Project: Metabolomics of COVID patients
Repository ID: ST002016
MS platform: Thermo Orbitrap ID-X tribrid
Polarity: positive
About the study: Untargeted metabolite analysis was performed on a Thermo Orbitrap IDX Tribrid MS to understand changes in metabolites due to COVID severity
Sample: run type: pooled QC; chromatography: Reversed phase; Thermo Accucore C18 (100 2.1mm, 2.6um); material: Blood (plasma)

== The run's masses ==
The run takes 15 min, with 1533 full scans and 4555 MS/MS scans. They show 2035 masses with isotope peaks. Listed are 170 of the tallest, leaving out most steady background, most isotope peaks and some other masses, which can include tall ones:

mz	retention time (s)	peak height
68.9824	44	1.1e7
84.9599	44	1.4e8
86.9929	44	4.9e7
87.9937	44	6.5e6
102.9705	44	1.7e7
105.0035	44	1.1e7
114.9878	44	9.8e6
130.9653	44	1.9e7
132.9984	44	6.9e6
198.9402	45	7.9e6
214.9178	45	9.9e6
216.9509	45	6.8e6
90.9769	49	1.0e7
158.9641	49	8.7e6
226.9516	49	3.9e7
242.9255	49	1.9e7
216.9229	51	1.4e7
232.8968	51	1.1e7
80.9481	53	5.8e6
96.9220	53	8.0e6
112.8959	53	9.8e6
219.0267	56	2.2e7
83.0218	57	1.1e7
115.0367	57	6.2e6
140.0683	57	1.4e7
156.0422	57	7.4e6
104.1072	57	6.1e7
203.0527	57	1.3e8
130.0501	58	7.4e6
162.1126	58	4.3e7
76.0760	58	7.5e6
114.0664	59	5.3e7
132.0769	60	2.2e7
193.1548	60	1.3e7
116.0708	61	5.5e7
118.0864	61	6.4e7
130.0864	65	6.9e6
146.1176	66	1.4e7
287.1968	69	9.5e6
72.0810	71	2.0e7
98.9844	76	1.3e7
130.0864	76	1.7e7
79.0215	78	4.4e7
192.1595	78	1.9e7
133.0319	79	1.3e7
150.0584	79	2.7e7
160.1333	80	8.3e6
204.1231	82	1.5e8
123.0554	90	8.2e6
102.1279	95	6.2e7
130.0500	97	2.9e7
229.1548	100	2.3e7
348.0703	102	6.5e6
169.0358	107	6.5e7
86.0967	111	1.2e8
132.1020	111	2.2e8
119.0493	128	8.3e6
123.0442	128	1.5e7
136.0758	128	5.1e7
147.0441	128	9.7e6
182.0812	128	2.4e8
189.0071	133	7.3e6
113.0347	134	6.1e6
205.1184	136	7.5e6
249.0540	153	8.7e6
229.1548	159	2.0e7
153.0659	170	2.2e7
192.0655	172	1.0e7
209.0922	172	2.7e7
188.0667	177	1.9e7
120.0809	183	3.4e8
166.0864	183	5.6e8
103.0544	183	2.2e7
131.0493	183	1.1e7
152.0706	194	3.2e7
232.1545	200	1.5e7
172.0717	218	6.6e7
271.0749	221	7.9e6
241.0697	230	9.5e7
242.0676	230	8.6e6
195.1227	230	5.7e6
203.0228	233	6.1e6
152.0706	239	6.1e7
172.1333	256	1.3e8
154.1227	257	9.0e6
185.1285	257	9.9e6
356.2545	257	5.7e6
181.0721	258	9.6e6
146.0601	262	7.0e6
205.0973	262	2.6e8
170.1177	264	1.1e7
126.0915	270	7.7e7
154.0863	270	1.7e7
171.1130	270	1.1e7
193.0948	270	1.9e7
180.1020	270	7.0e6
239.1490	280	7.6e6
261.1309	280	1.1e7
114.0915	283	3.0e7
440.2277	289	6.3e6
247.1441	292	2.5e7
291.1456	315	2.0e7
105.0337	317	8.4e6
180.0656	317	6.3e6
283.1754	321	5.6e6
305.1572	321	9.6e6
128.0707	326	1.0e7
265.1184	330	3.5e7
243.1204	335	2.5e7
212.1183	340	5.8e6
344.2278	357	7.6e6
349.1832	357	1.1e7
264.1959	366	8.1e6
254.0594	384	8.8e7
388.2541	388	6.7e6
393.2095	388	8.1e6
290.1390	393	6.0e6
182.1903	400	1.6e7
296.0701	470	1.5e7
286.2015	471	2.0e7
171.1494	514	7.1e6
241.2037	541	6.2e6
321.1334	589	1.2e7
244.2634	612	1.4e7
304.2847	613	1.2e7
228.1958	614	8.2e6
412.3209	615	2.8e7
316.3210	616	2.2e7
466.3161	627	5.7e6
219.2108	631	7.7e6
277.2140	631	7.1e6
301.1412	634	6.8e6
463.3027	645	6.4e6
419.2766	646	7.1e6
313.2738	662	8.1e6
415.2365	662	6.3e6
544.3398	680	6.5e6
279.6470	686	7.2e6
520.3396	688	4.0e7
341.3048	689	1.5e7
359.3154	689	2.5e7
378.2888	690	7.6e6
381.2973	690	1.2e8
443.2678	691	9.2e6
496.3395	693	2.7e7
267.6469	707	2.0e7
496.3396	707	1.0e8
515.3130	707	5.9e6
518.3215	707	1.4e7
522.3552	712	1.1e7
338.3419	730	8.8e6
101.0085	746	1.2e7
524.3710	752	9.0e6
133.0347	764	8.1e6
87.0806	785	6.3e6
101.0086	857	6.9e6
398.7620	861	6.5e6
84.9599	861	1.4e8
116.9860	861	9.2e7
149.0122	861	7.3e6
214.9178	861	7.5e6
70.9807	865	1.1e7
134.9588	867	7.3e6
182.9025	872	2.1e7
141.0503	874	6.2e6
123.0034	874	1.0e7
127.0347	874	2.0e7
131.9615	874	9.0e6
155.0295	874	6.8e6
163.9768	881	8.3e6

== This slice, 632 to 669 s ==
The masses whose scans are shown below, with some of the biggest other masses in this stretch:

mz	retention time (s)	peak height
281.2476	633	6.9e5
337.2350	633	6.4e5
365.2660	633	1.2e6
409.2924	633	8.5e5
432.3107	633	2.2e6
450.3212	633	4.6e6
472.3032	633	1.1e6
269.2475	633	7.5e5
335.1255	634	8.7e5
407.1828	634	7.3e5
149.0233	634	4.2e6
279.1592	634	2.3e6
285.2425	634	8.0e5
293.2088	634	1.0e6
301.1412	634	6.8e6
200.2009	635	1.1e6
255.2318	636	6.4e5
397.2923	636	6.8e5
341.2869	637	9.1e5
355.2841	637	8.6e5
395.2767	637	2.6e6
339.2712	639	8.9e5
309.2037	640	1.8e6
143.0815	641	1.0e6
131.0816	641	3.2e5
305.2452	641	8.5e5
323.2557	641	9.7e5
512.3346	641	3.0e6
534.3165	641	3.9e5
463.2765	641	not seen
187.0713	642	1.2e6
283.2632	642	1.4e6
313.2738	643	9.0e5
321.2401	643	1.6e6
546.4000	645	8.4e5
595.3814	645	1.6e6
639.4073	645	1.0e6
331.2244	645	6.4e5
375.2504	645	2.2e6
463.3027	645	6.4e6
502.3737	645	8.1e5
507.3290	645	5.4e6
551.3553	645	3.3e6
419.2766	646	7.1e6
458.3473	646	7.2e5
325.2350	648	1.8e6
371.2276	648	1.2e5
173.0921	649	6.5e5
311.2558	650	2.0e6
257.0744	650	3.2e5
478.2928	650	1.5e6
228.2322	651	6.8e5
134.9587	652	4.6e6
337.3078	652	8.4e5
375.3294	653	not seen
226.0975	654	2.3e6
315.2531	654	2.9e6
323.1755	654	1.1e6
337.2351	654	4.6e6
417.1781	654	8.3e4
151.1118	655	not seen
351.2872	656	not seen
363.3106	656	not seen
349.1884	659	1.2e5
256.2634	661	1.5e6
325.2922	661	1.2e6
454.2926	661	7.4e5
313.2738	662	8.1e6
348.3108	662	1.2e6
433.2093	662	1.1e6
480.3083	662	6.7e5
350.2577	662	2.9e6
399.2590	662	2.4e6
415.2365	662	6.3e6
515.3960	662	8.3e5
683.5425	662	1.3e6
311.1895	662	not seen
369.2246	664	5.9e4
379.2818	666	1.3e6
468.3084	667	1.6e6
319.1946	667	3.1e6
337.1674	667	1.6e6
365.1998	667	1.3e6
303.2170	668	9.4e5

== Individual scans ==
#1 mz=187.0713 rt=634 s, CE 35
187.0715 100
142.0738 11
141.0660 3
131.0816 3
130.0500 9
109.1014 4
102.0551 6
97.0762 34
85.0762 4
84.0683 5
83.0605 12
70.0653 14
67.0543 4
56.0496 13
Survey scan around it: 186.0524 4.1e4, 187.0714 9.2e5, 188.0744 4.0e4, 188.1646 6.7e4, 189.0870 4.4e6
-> Composition C7H11N2O4+; not identified further.
Peak formulas, by exact mass:
56.0496 C3H6N+
67.0543 C5H7+
70.0653 C4H8N+
83.0605 C4H7N2+
85.0762 C4H9N2+
97.0762 C5H9N2+ (C2H2O4 lost)
102.0551 C4H8NO2+ (C3H3NO2 lost)
130.0500 C5H8NO3+ (C2H3NO lost)
131.0816 C5H11N2O2+ (C2O2 lost)
141.0660 C6H9N2O2+ (CH2O2 lost)
187.0715 C7H11N2O4+ (precursor)

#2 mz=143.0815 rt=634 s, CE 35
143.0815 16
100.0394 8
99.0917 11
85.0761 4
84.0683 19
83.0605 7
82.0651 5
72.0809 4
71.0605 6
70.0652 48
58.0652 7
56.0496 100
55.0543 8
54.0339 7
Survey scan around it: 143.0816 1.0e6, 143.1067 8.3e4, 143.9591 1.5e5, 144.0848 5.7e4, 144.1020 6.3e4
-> Composition C6H11N2O2+; not identified further.
Peak formulas, by exact mass:
54.0339 C3H4N+ (C3H7NO2 lost)
55.0543 C4H7+ (C2H4N2O2 lost)
56.0496 C3H6N+ (C3H5NO2 lost)
58.0652 C3H8N+ (C3H3NO2 lost)
70.0652 C4H8N+ (C2H3NO2 lost)
71.0605 C3H7N2+ (C3H4O2 lost)
82.0651 C5H8N+ (CH3NO2 lost)
83.0605 C4H7N2+ (C2H4O2 lost)
85.0761 C4H9N2+ (C2H2O2 lost)
99.0917 C5H11N2+ (CO2 lost)
100.0394 C4H6NO2+ (C2H5N lost)
143.0815 C6H11N2O2+ (precursor)

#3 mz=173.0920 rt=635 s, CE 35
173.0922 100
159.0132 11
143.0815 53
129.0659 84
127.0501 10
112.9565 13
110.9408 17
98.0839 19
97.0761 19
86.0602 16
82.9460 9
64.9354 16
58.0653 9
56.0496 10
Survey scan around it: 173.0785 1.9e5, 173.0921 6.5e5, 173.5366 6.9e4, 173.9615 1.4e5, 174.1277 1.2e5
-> Composition C7H13N2O3+; not identified further.
Peak formulas, by exact mass:
56.0496 C3H6N+
58.0653 C3H8N+
86.0602 C4H8NO+ (C3H5NO2 lost)
97.0761 C5H9N2+ (C2H4O3 lost)
127.0501 C5H7N2O2+ (C2H6O lost)
129.0659 C5H9N2O2+ (C2H4O lost)
143.0815 C6H11N2O2+ (CH2O lost)
173.0922 C7H13N2O3+ (precursor)

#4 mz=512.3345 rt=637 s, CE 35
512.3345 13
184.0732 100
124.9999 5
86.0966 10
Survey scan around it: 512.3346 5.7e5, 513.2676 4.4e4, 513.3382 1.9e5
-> Tentatively the lipid LPC 16:0;O (C24H50NO8P, [M+H]+).
Peak formulas, by exact mass:
86.0966 C5H12N+
124.9999 C2H6O4P+
184.0732 C5H15NO4P+
512.3345 C24H51NO8P+ (precursor)

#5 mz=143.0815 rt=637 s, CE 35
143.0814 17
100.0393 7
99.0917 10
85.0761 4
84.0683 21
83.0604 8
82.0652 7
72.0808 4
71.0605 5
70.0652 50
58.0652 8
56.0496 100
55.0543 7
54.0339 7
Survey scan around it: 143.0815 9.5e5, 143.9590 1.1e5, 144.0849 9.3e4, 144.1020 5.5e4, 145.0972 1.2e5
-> Composition C6H11N2O2+; not identified further.
Peak formulas, by exact mass:
54.0339 C3H4N+ (C3H7NO2 lost)
55.0543 C4H7+ (C2H4N2O2 lost)
56.0496 C3H6N+ (C3H5NO2 lost)
58.0652 C3H8N+ (C3H3NO2 lost)
70.0652 C4H8N+ (C2H3NO2 lost)
71.0605 C3H7N2+ (C3H4O2 lost)
82.0652 C5H8N+ (CH3NO2 lost)
83.0604 C4H7N2+ (C2H4O2 lost)
99.0917 C5H11N2+ (CO2 lost)
100.0393 C4H6NO2+ (C2H5N lost)
143.0814 C6H11N2O2+ (precursor)

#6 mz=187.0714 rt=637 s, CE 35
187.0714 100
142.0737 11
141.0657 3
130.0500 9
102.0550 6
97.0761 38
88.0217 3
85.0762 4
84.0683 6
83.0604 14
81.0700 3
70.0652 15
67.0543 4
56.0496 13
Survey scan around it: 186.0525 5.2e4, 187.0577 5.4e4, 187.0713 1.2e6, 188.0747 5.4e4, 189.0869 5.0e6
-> Composition C7H11N2O4+; not identified further.
Peak formulas, by exact mass:
56.0496 C3H6N+
67.0543 C5H7+
70.0652 C4H8N+
81.0700 C6H9+
83.0604 C4H7N2+
85.0762 C4H9N2+
97.0761 C5H9N2+ (C2H2O4 lost)
102.0550 C4H8NO2+ (C3H3NO2 lost)
130.0500 C5H8NO3+ (C2H3NO lost)
141.0657 C6H9N2O2+ (CH2O2 lost)
187.0714 C7H11N2O4+ (precursor)

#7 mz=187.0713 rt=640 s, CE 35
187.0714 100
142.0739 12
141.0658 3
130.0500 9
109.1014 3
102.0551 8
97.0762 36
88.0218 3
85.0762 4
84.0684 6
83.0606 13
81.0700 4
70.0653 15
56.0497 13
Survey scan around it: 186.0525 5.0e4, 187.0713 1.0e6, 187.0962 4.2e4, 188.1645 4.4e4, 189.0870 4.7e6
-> Composition C7H11N2O4+; not identified further.
Peak formulas, by exact mass:
56.0497 C3H6N+
70.0653 C4H8N+
81.0700 C6H9+
83.0606 C4H7N2+
85.0762 C4H9N2+
97.0762 C5H9N2+ (C2H2O4 lost)
102.0551 C4H8NO2+ (C3H3NO2 lost)
130.0500 C5H8NO3+ (C2H3NO lost)
141.0658 C6H9N2O2+ (CH2O2 lost)
187.0714 C7H11N2O4+ (precursor)

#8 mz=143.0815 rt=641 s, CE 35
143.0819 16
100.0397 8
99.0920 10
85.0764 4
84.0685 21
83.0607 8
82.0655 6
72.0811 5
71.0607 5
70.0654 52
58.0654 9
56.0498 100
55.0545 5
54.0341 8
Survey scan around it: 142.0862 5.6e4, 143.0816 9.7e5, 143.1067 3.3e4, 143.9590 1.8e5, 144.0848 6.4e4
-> Composition C6H11N2O2+; not identified further.
Peak formulas, by exact mass:
54.0341 C3H4N+ (C3H7NO2 lost)
55.0545 C4H7+ (C2H4N2O2 lost)
56.0498 C3H6N+ (C3H5NO2 lost)
58.0654 C3H8N+ (C3H3NO2 lost)
70.0654 C4H8N+ (C2H3NO2 lost)
71.0607 C3H7N2+ (C3H4O2 lost)
72.0811 C4H10N+ (C2HNO2 lost)
82.0655 C5H8N+ (CH3NO2 lost)
83.0607 C4H7N2+ (C2H4O2 lost)
99.0920 C5H11N2+ (CO2 lost)
100.0397 C4H6NO2+ (C2H5N lost)
143.0819 C6H11N2O2+ (precursor)

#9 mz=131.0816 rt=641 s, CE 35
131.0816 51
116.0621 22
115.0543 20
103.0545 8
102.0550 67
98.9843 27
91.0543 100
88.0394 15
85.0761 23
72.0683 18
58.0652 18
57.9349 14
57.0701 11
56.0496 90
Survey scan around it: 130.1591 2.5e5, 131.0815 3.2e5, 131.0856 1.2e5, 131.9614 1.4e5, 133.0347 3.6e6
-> Ion C5H11N2O2+, likely [M+H]+ of C5H10N2O2; structure open.
Peak formulas, by exact mass:
56.0496 C3H6N+ (C2H5NO2 lost)
57.0701 C4H9+ (CH2N2O2 lost)
58.0652 C3H8N+ (C2H3NO2 lost)
85.0761 C4H9N2+ (CH2O2 lost)
88.0394 C3H6NO2+ (C2H5N lost)
102.0550 C4H8NO2+ (CH3N lost)
131.0816 C5H11N2O2+ (precursor)
Candidates for C5H10N2O2 [M+H]+, with the chance of each:
2-imidazolidin-1-ylacetic acid, O=C(O)CN1CCNC1: 33%
piperazine-2-carboxylic acid, O=C(O)C1CNCCN1: 7%
other: 60%

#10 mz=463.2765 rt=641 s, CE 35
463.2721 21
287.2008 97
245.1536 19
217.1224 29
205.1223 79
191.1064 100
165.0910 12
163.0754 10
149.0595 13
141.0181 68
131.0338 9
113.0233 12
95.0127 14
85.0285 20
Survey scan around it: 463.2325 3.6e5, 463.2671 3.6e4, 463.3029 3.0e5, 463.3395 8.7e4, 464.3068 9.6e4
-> Small ions: 141.0181 C6H5O4+, 131.0338 C5H7O4+, 113.0233 C5H5O3+, 95.0127 C5H3O2+, 85.0285 C4H5O2+. Candidate ion formulas, none certain: C20H39N4O8+ 0.32. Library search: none.

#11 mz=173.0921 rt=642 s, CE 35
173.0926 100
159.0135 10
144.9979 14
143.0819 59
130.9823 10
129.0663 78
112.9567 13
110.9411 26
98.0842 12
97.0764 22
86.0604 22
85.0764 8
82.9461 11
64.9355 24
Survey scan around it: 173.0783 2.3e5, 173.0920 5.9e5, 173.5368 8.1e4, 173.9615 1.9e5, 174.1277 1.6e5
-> Composition C7H13N2O3+; not identified further. This scan alone may not settle the call.
Peak formulas, by exact mass:
85.0764 C4H9N2+ (C3H4O3 lost)
86.0604 C4H8NO+ (C3H5NO2 lost)
97.0764 C5H9N2+ (C2H4O3 lost)
129.0663 C5H9N2O2+ (C2H4O lost)
143.0819 C6H11N2O2+ (CH2O lost)
173.0926 C7H13N2O3+ (precursor)

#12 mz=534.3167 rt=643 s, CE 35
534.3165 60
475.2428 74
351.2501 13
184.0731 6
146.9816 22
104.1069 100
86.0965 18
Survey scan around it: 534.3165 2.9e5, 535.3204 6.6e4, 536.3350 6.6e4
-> Comes out with scan 4, and together they fit one molecule, C24H50NO8P, as [M+H]+ there and [M+Na]+ here. Tentatively the lipid LPC 16:0;O (C24H50NO8P, [M+Na]+).
Peak formulas, by exact mass:
86.0965 C5H12N+
104.1069 C5H14NO+
146.9816 C2H5NaO4P+
351.2501 C19H36NaO4+
475.2428 C21H41NaO8P+ (C3H9N lost)
534.3165 C24H50NNaO8P+ (precursor)

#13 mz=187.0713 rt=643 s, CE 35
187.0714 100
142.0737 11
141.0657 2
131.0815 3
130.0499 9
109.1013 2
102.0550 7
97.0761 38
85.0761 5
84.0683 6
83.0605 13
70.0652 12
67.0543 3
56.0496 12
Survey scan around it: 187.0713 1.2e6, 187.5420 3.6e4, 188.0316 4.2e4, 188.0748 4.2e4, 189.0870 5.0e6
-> Composition C7H11N2O4+; not identified further. Class: Carboxylic acids and derivatives.
Peak formulas, by exact mass:
56.0496 C3H6N+
67.0543 C5H7+
70.0652 C4H8N+
83.0605 C4H7N2+
85.0761 C4H9N2+
97.0761 C5H9N2+ (C2H2O4 lost)
102.0550 C4H8NO2+ (C3H3NO2 lost)
130.0499 C5H8NO3+ (C2H3NO lost)
131.0815 C5H11N2O2+ (C2O2 lost)
141.0657 C6H9N2O2+ (CH2O2 lost)
187.0714 C7H11N2O4+ (precursor)

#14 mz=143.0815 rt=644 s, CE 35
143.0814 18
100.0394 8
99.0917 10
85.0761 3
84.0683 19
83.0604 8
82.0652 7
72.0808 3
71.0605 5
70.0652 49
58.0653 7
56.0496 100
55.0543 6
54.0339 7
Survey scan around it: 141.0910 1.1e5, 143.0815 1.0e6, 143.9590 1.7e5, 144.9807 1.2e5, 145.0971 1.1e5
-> Composition C6H11N2O2+; not identified further.
Peak formulas, by exact mass:
54.0339 C3H4N+ (C3H7NO2 lost)
55.0543 C4H7+ (C2H4N2O2 lost)
56.0496 C3H6N+ (C3H5NO2 lost)
58.0653 C3H8N+ (C3H3NO2 lost)
70.0652 C4H8N+ (C2H3NO2 lost)
71.0605 C3H7N2+ (C3H4O2 lost)
82.0652 C5H8N+ (CH3NO2 lost)
83.0604 C4H7N2+ (C2H4O2 lost)
99.0917 C5H11N2+ (CO2 lost)
100.0394 C4H6NO2+ (C2H5N lost)
143.0814 C6H11N2O2+ (precursor)

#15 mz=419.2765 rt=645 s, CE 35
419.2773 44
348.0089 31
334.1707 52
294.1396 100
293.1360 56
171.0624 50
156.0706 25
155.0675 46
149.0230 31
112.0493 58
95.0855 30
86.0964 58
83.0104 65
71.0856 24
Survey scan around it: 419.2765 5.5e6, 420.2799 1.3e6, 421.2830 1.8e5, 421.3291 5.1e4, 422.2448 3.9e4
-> Small ions: 149.0230 C8H5O3+, 95.0855 C7H11+, 86.0964 C5H12N+, 71.0856 C5H11+. Possible markers: 149.0230 (phthalate), 86.0964 (leucine or isoleucine immonium). No formula scored well. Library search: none.

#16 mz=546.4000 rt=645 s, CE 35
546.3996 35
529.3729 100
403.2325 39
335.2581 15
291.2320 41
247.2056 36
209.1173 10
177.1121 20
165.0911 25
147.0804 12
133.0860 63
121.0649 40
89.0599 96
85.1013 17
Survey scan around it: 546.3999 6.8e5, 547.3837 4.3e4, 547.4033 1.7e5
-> [M+NH4]+ of C29H52O8; a weak lead is CCCCCCCCCc1ccc(OCCOCCOCCOCCOCCOCCOCCO)cc1 or something close to it. Class: Benzene and substituted derivatives.
Peak formulas, by exact mass:
85.1013 C6H13+
121.0649 C8H9O+
147.0804 C10H11O+
165.0911 C10H13O2+
209.1173 C12H17O3+
247.2056 C17H27O+
291.2320 C19H31O2+
403.2325 C20H35O8+
529.3729 C29H53O8+ (NH3 lost)
546.3996 C29H56NO8+ (precursor)
Candidates for C29H52O8 [M+NH4]+, with the chance of each:
CCCCCCCCCc1ccc(OCCOCCOCCOCCOCCOCCOCCO)cc1: 22%
CCCCCCC(C)(C)c1ccc(OCCOCCOCCOCCOCCOCCOCCO)cc1: 18%
other: 60%

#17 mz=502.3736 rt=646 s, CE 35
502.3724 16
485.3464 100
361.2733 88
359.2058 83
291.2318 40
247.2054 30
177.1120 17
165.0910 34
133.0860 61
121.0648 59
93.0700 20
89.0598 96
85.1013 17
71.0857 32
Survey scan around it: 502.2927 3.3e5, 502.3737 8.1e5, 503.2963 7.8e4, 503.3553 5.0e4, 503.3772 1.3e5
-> Tentatively CCCCCCCCCc1ccc(OCCOCCOCCOCCOCCOCCO)cc1 (C27H48O7, [M+NH4]+).
Peak formulas, by exact mass:
71.0857 C5H11+
85.1013 C6H13+
93.0700 C7H9+
121.0648 C8H9O+
165.0910 C10H13O2+
247.2054 C17H27O+
359.2058 C18H31O7+
485.3464 C27H49O7+ (NH3 lost)
502.3724 C27H52NO7+ (precursor)
Candidates for C27H48O7 [M+NH4]+, with the chance of each:
CCCCCCCCCc1ccc(OCCOCCOCCOCCOCCOCCO)cc1: 55%
CCCCCCC(C)(C)c1ccc(OCCOCCOCCOCCOCCOCCO)cc1: 5%
other: 40%

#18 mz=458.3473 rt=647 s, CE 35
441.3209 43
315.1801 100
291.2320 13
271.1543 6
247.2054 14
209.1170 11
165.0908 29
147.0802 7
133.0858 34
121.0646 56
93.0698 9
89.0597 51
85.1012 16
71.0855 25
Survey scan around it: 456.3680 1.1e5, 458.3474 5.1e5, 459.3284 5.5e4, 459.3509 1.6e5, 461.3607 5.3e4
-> Ion C25H48NO6+, likely [M+NH4]+ of C25H44O6; structure open.
Peak formulas, by exact mass:
71.0855 C5H11+
85.1012 C6H13+
93.0698 C7H9+
121.0646 C8H9O+
147.0802 C10H11O+
165.0908 C10H13O2+
209.1170 C12H17O3+
247.2054 C17H27O+
271.1543 C14H23O5+
315.1801 C16H27O6+
441.3209 C25H45O6+ (NH3 lost)
Candidates for C25H44O6 [M+NH4]+, with the chance of each:
CCCCCCC(C)(C)c1ccc(OCCOCCOCCOCCOCCO)cc1: 28%
CCCCCCCCCc1ccc(OCCOCCOCCOCCOCCO)cc1: 14%
other: 58%

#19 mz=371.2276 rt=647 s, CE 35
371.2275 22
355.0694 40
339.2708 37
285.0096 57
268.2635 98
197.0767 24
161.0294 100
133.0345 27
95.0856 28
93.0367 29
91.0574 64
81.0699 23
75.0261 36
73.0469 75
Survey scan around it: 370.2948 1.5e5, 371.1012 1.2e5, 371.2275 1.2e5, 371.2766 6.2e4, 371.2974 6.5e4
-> Ion formula probably C16H35O9+. The call may need more than this one scan. Much of the strong signal is not assigned to this ion. The spectrum may be mixed.

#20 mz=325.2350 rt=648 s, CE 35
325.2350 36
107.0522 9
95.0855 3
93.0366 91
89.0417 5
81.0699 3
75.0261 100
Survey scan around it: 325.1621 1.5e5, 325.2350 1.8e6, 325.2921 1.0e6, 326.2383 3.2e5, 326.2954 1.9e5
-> Composition C17H34NaO4+; not identified further. Another ion of the same compound would help confirm this. Much of the strong signal is not assigned to this ion.

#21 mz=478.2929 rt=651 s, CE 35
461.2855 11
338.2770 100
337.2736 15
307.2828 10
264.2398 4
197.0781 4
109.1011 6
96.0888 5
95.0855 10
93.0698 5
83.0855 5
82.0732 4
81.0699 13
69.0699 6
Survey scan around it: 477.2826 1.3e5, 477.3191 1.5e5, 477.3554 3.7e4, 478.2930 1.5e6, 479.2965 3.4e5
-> Ion formula probably C23H45NO7P+.

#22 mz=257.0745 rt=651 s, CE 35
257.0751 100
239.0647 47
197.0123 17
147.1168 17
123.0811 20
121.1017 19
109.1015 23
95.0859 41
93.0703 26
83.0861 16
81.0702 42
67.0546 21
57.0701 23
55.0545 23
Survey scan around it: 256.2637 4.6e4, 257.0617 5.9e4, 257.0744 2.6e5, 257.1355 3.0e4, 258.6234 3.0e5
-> Tentatively Ethylenediaminetriacetic acid, O=C(O)CNCCN(CC(=O)O)CC(=O)O (C8H14N2O6, [M+Na]+). Another ion of the same compound would help confirm this.
Peak formulas, by exact mass:
55.0545 C4H7+
57.0701 C4H9+
67.0546 C5H7+
81.0702 C6H9+
83.0861 C6H11+
93.0703 C7H9+
95.0859 C7H11+
123.0811 C8H11O+
239.0647 C8H12N2NaO5+ (H2O lost)
257.0751 C8H14N2NaO6+ (precursor)

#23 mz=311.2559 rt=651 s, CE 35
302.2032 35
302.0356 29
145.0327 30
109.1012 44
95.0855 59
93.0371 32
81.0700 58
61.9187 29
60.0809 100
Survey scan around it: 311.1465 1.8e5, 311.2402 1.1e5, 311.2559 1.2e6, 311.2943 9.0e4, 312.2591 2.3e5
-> Composition C17H36NaO3+; not identified further. Another ion of the same compound would help confirm this. Much of the strong signal is not assigned to this ion.

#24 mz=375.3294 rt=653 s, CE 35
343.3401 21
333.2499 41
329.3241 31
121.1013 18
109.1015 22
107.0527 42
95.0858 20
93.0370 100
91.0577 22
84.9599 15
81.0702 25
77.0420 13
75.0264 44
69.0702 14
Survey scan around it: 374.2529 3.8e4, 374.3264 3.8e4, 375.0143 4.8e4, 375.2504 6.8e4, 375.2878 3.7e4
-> Mass differences fit CH2O2 to 329.3241. Small ions: 121.1013 C9H13+, 109.1015 C8H13+, 95.0858 C7H11+, 81.0702 C6H9+, 69.0702 C5H9+. No formula scored well. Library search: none.

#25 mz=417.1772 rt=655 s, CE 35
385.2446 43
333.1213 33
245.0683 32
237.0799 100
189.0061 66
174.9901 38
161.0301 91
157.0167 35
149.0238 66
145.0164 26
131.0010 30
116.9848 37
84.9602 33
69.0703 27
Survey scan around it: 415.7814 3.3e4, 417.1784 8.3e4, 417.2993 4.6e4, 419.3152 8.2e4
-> Small ions: 69.0703 C5H9+. No formula scored well. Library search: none.

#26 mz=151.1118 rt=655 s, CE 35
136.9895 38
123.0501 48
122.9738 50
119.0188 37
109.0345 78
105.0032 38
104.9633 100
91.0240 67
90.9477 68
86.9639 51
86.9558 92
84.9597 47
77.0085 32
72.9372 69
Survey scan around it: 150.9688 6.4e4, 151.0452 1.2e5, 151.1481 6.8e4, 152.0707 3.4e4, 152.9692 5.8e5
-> Ion formula probably C10H15O+. Much of the strong signal is not assigned to this ion.

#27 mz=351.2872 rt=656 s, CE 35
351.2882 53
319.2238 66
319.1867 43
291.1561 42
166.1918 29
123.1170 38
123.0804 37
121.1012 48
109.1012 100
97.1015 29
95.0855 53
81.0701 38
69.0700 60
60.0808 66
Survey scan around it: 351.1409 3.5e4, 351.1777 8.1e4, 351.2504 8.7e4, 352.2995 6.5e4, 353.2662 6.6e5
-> Small ions: 123.1170 C9H15+, 123.0804 C8H11O+, 121.1012 C9H13+, 109.1012 C8H13+, 97.1015 C7H13+, 95.0855 C7H11+, 81.0701 C6H9+, 69.0700 C5H9+, 60.0808 C3H10N+. No formula scored well. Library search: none.

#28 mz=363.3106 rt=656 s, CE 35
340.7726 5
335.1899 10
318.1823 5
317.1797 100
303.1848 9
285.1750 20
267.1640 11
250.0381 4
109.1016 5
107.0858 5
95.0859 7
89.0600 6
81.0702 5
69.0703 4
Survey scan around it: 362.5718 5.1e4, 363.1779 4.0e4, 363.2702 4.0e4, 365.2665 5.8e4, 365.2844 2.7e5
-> Ion formula probably C20H43O5+. The call may need more than this one scan. Much of the strong signal is not assigned to this ion.

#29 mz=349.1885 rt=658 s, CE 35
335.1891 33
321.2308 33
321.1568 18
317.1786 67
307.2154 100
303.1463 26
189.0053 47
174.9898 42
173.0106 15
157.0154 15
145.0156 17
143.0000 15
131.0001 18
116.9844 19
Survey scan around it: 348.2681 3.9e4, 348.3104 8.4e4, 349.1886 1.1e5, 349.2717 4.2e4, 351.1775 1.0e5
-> Mass differences fit C2H4 to 321.1568, C2H6O to 303.1463. No formula scored well. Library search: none.

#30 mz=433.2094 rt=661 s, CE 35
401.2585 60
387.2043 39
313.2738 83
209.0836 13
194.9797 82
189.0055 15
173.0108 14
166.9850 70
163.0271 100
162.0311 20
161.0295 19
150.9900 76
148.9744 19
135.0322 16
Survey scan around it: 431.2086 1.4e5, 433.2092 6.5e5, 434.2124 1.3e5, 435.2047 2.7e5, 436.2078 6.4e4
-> Mass differences fit CH2O2 to 387.2043. No formula scored well. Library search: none.

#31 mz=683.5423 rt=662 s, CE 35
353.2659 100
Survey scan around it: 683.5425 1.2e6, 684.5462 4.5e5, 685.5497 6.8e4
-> Likely the lipid MG 16:0 (C19H38O4, [2M+Na]+). Another ion of the same compound would help confirm this.
Peak formulas, by exact mass:
353.2659 C19H38NaO4+

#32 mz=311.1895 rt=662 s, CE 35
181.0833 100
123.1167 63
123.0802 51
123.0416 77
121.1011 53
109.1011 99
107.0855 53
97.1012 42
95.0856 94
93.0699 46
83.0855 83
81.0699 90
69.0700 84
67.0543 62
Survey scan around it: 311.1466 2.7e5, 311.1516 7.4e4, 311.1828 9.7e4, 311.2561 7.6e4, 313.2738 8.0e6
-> Small ions: 123.1167 C9H15+, 123.0802 C8H11O+, 121.1011 C9H13+, 109.1011 C8H13+, 107.0855 C8H11+, 97.1012 C7H13+, 95.0856 C7H11+, 93.0699 C7H9+, 83.0855 C6H11+, 81.0699 C6H9+, 69.0700 C5H9+, 67.0543 C5H7+. No formula scored well. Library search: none.

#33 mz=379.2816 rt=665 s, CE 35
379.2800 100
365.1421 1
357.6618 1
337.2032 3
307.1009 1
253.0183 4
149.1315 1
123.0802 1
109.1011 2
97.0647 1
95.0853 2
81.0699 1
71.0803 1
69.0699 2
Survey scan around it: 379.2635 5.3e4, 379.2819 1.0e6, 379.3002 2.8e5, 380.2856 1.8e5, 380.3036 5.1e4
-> Composition C21H40NaO4+; not identified further. Another ion of the same compound would help confirm this.

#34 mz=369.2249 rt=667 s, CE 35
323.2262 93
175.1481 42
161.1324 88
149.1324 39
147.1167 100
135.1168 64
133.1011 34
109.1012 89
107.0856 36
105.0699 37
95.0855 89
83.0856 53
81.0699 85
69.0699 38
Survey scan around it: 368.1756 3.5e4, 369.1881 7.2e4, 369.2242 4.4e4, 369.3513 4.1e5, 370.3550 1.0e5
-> Small ions: 161.1324 C12H17+, 149.1324 C11H17+, 147.1167 C11H15+, 135.1168 C10H15+, 133.1011 C10H13+, 109.1012 C8H13+, 107.0856 C8H11+, 105.0699 C8H9+, 95.0855 C7H11+, 83.0856 C6H11+, 81.0699 C6H9+, 69.0699 C5H9+. No formula scored well. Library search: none. The spectrum may be mixed.

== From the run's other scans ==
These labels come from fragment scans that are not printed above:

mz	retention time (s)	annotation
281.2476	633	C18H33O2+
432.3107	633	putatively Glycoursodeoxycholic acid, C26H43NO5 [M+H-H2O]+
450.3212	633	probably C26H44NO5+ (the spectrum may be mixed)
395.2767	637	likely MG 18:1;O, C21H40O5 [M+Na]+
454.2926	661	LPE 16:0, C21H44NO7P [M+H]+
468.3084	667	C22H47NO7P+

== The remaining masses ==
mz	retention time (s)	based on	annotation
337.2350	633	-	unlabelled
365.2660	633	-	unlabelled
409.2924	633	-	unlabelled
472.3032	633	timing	probably [M+Na]+ of the molecule that gives 432.3107 (putatively Glycoursodeoxycholic acid)
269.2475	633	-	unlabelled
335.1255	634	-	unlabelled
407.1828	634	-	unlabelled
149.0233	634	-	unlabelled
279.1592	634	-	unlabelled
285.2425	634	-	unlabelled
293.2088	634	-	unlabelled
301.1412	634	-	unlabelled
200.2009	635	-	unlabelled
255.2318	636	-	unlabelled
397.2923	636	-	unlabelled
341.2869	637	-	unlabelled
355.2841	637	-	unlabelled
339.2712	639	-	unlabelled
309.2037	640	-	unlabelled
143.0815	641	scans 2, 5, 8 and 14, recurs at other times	C6H11N2O2+ (perhaps background, or a peak's tail)
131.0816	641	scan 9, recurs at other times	probably C5H10N2O2 [M+H]+ (perhaps background, or a peak's tail)
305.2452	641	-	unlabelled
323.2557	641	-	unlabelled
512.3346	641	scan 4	tentatively LPC 16:0;O, C24H50NO8P [M+H]+
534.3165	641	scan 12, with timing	probably [M+Na]+ of the molecule that gives 512.3346 (tentatively LPC 16:0;O)
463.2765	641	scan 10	unlabelled
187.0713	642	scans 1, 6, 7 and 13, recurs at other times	C7H11N2O4+ (perhaps background, or a peak's tail)
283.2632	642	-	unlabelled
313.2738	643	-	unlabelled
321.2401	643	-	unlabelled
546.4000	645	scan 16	tentatively CCCCCCCCCc1ccc(OCCOCCOCCOCCOCCOCCOCCO)cc1 or an isomer, C29H52O8 [M+NH4]+, usually a lab contaminant
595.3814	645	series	likely an ethoxylated polymer, one of a series 44.026 Da apart in neutral mass
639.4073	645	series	likely an ethoxylated polymer, one of a series 44.026 Da apart in neutral mass
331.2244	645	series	likely an ethoxylated polymer, one of a series 44.026 Da apart in neutral mass
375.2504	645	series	likely an ethoxylated polymer, one of a series 44.026 Da apart in neutral mass
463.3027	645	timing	probably [M+Na]+ of the molecule that gives 458.3473 (C25H44O6), in a PEG-type series, so probably a contaminant
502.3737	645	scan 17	tentatively CCCCCCCCCc1ccc(OCCOCCOCCOCCOCCOCCO)cc1, C27H48O7 [M+NH4]+, usually a lab contaminant
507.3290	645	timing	probably [M+Na]+ of the molecule that gives 502.3737 (tentatively CCCCCCCCCc1ccc(OCCOCCOCCOCCOCCOCCO)cc1), usually a lab contaminant
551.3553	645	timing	probably [M+Na]+ of the molecule that gives 546.4000 (tentatively CCCCCCCCCc1ccc(OCCOCCOCCOCCOCCOCCOCCO)cc1 or an isomer), usually a lab contaminant
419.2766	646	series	likely an ethoxylated polymer, one of a series 44.026 Da apart in neutral mass
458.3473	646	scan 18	probably C25H44O6 [M+NH4]+, in a PEG-type series, so probably a contaminant
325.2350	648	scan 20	probably C17H34NaO4+ (the spectrum may be mixed)
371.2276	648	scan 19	tentatively C16H35O9+ (the spectrum may be mixed)
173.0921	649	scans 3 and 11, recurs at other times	C7H13N2O3+ (perhaps background, or a peak's tail)
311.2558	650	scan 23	probably C17H36NaO3+ (the spectrum may be mixed)
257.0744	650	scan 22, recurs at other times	tentatively Ethylenediaminetriacetic acid, C8H14N2O6 [M+Na]+ (perhaps background, or a peak's tail)
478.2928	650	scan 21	tentatively C23H45NO7P+
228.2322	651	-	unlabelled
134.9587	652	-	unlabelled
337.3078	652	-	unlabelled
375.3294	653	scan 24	unlabelled
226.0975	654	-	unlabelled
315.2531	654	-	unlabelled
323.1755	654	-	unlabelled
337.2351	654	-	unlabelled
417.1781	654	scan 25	unlabelled
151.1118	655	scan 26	tentatively C10H15O+ (the spectrum may be mixed) (not in the survey scan, so doubtful)
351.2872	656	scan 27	unlabelled
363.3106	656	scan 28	tentatively C20H43O5+ (the spectrum may be mixed) (not in the survey scan, so doubtful)
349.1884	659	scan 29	unlabelled
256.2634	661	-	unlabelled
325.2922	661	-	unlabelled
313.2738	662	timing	probably [M+H-H2O]+ of the molecule that gives 683.5425 (likely MG 16:0)
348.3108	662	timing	probably [M+NH4]+ of the molecule that gives 683.5425 (likely MG 16:0)
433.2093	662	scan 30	unlabelled
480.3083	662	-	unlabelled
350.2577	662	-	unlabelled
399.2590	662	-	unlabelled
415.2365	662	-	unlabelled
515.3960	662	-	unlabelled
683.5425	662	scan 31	likely MG 16:0, C19H38O4 [2M+Na]+
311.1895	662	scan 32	unlabelled
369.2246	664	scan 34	unlabelled
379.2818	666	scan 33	probably C21H40NaO4+
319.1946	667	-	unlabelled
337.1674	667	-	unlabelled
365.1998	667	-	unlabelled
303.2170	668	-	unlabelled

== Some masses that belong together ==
- At 633 s, 2 masses probably come from one molecule, putatively Glycoursodeoxycholic acid (C26H43NO5): 432.3107 [M+H-H2O]+ and 472.3032 [M+Na]+.
- At 641 s, 2 masses probably come from one molecule, tentatively LPC 16:0;O (C24H50NO8P): 512.3346 [M+H]+ and 534.3165 [M+Na]+.
- At 645 s, 2 masses probably come from one molecule, tentatively CCCCCCCCCc1ccc(OCCOCCOCCOCCOCCOCCOCCO)cc1 or an isomer (C29H52O8), usually a lab contaminant: 546.4000 [M+NH4]+ and 551.3553 [M+Na]+.
- At 645 s, 2 masses probably come from one molecule, tentatively CCCCCCCCCc1ccc(OCCOCCOCCOCCOCCOCCO)cc1 (C27H48O7), usually a lab contaminant: 502.3737 [M+NH4]+ and 507.3290 [M+Na]+.
- At 646 s, 2 masses probably come from one molecule, C25H44O6, in a PEG-type series, so probably a contaminant: 458.3473 [M+NH4]+ and 463.3027 [M+Na]+.
- At 662 s, 3 masses probably come from one molecule, likely MG 16:0 (C19H38O4): 683.5425 [2M+Na]+, 348.3108 [M+NH4]+ and 313.2738 [M+H-H2O]+.